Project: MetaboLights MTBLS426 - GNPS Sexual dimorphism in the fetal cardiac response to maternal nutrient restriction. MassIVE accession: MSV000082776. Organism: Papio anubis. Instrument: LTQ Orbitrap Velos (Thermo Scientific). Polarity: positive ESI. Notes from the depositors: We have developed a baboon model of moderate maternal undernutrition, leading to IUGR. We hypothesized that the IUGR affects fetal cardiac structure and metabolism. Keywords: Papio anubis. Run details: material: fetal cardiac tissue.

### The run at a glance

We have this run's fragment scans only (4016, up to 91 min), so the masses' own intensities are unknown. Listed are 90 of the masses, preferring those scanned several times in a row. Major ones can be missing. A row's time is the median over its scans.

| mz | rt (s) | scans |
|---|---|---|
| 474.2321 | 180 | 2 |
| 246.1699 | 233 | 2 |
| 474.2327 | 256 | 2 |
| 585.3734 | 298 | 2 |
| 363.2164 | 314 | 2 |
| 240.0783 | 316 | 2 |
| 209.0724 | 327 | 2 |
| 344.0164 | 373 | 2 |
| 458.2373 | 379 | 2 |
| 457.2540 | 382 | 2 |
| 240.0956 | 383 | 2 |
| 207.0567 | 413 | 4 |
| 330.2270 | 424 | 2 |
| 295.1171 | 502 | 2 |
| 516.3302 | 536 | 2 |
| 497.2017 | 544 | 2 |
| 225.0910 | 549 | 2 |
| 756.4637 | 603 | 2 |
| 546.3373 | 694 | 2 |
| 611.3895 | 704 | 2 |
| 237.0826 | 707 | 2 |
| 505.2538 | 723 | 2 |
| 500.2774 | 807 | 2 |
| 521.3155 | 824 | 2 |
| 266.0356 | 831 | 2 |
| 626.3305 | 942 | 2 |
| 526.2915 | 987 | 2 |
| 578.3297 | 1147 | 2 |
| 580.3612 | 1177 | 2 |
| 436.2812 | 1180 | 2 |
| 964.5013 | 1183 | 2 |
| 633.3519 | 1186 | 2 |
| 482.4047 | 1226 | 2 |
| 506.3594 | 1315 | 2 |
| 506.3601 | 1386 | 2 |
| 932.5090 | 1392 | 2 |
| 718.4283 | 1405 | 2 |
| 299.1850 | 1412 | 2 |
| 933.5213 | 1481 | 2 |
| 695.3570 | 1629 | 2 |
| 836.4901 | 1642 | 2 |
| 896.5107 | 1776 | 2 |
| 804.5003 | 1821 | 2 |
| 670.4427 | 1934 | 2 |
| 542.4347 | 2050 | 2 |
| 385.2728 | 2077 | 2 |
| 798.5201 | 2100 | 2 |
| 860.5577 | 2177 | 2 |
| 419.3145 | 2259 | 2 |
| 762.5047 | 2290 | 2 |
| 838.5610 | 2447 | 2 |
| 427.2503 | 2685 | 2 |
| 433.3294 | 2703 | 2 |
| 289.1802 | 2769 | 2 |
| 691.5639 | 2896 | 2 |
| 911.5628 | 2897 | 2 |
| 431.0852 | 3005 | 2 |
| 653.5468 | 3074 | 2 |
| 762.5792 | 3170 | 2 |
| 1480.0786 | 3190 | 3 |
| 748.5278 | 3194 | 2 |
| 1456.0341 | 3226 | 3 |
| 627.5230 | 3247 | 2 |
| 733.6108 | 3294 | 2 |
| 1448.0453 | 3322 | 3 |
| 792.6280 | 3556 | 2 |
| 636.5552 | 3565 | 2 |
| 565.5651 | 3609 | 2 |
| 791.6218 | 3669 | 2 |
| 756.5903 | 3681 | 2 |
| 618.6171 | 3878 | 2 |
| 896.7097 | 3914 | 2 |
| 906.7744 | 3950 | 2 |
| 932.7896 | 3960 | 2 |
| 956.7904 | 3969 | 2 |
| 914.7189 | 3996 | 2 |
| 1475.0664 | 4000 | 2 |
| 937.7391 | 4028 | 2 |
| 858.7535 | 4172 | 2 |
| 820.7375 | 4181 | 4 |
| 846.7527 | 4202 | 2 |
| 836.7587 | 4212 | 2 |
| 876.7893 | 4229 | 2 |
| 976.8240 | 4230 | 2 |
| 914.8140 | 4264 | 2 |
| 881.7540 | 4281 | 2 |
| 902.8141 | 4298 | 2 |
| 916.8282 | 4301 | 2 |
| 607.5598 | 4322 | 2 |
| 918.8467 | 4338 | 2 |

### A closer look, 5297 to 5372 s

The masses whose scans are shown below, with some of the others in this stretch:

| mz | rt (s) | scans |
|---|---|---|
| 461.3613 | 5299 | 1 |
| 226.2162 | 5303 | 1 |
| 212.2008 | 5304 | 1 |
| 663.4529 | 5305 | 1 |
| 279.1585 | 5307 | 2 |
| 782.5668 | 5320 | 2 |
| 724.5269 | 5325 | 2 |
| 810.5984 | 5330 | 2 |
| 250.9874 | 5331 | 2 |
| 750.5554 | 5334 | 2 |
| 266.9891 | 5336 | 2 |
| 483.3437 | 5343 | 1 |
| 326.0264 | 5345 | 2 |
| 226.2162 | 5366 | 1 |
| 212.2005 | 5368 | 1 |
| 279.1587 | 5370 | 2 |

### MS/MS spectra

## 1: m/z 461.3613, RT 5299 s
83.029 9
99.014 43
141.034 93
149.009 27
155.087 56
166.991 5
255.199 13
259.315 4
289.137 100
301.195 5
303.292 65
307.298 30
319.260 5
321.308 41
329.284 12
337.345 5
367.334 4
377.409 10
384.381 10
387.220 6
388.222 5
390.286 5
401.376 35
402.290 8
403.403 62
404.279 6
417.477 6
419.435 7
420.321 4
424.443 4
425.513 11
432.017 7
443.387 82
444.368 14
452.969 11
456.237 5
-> The ion is C29H49O4+. A better scan would help confirm this. Some main peaks are unassigned, so the spectrum may be mixed.

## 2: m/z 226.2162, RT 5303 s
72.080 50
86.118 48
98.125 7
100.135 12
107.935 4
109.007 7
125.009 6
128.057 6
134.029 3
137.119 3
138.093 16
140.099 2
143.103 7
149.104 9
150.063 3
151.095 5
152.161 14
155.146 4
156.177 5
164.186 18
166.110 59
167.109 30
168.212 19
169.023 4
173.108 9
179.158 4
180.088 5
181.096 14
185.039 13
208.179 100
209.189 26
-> Best ion formula, uncertain: C14H28NO+. Some main peaks are unassigned, so the spectrum may be mixed.

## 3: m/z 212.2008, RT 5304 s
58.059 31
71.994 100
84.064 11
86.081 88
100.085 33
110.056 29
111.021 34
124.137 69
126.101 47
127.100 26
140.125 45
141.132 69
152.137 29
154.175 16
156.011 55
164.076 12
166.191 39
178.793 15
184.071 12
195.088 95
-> Best ion formula, uncertain: C13H26NO+. A better scan would help confirm this. Some main peaks are unassigned, so the spectrum may be mixed.

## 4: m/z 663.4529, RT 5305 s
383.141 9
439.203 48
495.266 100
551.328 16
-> [M+H]+ of C42H63O4P; probably Tris(2,4-di-tert-butylphenyl)phosphate, CC(C)(C)c1ccc(OP(=O)(Oc2ccc(C(C)(C)C)cc2C(C)(C)C)Oc2ccc(C(C)(C)C)cc2C(C)(C)C)c(C(C)(C)C)c1 or a near isomer. (p = 0.83). Likely class: Organic phosphoric acids and derivatives.
Assigned peaks:
m/z 551.328 C34H48O4P+
m/z 495.266 C30H40O4P+
m/z 439.203 C26H32O4P+
m/z 383.141 C22H24O4P+
Candidates for C42H63O4P [M+H]+, with the chance of each:
Tris(2,4-di-tert-butylphenyl)phosphate, CC(C)(C)c1ccc(OP(=O)(Oc2ccc(C(C)(C)C)cc2C(C)(C)C)Oc2ccc(C(C)(C)C)cc2C(C)(C)C)c(C(C)(C)C)c1: 0.43
tris(3,5-ditert-butylphenyl) phosphate, CC(C)(C)c1cc(OP(=O)(Oc2cc(C(C)(C)C)cc(C(C)(C)C)c2)Oc2cc(C(C)(C)C)cc(C(C)(C)C)c2)cc(C(C)(C)C)c1: 0.03
other: 0.54

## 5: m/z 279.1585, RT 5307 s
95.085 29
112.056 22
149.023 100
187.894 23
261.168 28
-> Likely formula C16H22O4 ([M+H]+, ion C16H23O4+). (p = 0.87).
Assigned peaks:
m/z 149.023 C8H5O3+
m/z 95.085 C7H11+

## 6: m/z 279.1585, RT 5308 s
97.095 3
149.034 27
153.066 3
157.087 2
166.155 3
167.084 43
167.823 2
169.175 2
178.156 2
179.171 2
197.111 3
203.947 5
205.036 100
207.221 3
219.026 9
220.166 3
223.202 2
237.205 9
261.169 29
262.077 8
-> The ion is C16H23O4+. A better scan would help confirm this. Some main peaks are unassigned, so the spectrum may be mixed.

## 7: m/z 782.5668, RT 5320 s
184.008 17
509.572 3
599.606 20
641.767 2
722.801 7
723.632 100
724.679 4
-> The ion is C42H82NNaO8P+. A better scan would help confirm this. Some main peaks are unassigned, so the spectrum may be mixed.

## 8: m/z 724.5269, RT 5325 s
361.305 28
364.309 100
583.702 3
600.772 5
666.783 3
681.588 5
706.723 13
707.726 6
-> The ion is C41H75NO7P+. (p = 0.98) Likely class: Glycerophospholipids. A better scan would help confirm this.

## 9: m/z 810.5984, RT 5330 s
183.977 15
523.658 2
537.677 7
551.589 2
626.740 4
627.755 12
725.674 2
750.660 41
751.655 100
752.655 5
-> Best ion formula, uncertain: C46H85NO8P+. Some main peaks are unassigned, so the spectrum may be mixed.

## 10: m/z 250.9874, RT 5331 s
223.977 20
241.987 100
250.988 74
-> Likely inorganic or metal-containing ion. (p = 0.80)

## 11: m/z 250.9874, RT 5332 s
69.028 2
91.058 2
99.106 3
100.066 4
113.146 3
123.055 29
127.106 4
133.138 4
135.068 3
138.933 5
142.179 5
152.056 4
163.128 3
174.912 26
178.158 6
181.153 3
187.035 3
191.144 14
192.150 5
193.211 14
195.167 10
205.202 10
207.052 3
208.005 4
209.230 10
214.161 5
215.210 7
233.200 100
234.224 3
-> Likely inorganic or metal-containing ion. A better scan would help confirm this. (p = 0.78)

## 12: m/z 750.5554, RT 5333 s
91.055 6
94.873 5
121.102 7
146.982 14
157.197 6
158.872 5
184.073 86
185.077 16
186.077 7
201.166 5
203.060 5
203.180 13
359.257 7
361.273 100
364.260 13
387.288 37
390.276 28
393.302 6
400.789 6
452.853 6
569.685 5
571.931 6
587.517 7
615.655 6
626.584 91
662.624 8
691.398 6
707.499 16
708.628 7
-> By mass alone: 121.102 C9H13+, 91.055 C7H7+. No formula scored well. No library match.

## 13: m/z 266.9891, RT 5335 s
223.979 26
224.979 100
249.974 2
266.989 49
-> Likely inorganic or metal-containing ion. (p = 0.80)

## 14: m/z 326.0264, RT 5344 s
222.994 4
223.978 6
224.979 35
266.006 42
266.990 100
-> Losses from the precursor: C2H4O2 to 266.006. Candidate ion formulas, none certain: C12H12N3O4S2+ 0.24; C9H13NO10P+ 0.22. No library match.

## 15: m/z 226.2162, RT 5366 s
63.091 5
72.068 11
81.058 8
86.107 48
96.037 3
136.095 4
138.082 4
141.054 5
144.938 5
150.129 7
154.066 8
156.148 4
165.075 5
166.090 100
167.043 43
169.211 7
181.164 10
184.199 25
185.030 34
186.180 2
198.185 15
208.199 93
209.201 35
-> Losses from the precursor: C2H4 to 198.185. No formula scored well. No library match.

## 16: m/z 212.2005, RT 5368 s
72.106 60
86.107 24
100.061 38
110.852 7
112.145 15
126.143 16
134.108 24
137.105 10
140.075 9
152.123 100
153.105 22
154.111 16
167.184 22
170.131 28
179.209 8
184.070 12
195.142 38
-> Best ion formula, uncertain: C13H26NO+. Some main peaks are unassigned, so the spectrum may be mixed.

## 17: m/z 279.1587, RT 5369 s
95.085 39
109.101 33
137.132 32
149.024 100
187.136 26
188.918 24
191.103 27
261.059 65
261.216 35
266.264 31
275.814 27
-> Likely formula C16H22O4 ([M+H]+, ion C16H23O4+).

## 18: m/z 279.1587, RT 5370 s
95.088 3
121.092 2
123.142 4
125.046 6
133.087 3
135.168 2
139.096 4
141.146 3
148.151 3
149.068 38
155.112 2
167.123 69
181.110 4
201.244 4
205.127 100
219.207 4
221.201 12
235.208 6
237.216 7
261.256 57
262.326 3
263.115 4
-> Best ion formula, uncertain: C16H23O4+. Some main peaks are unassigned, so the spectrum may be mixed.

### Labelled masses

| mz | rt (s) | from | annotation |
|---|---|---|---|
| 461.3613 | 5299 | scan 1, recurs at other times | probably C29H49O4+ (the spectrum may be mixed) (perhaps background, or a peak's tail) |
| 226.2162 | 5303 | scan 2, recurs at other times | tentatively C14H28NO+ (the spectrum may be mixed) (perhaps background, or a peak's tail) |
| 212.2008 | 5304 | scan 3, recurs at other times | tentatively C13H26NO+ (the spectrum may be mixed) (perhaps background, or a peak's tail) |
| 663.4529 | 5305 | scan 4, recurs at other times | likely Tris(2,4-di-tert-butylphenyl)phosphate or an isomer, C42H63O4P [M+H]+, usually a lab contaminant (perhaps background, or a peak's tail) |
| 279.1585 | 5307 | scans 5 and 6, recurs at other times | probably C16H22O4 [M+H]+ (perhaps background, or a peak's tail) |
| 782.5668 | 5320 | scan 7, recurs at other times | probably C42H82NNaO8P+ (the spectrum may be mixed) (perhaps background, or a peak's tail) |
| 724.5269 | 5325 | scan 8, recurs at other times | probably C41H75NO7P+ (perhaps background, or a peak's tail) |
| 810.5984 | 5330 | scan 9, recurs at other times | tentatively C46H85NO8P+ (the spectrum may be mixed) (perhaps background, or a peak's tail) |
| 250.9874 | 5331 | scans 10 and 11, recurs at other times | probably an inorganic or metal-containing ion (perhaps background, or a peak's tail) |
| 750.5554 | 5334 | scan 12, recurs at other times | unassigned (perhaps background, or a peak's tail) |
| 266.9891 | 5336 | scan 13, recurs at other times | probably an inorganic or metal-containing ion (perhaps background, or a peak's tail) |
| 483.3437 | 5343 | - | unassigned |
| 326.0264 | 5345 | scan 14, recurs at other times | unassigned (perhaps background, or a peak's tail) |
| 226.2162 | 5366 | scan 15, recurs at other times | unassigned (perhaps background, or a peak's tail) |
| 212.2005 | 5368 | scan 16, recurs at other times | tentatively C13H26NO+ (the spectrum may be mixed) (perhaps background, or a peak's tail) |
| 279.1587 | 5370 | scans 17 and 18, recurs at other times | probably C16H22O4 [M+H]+ (perhaps background, or a peak's tail) |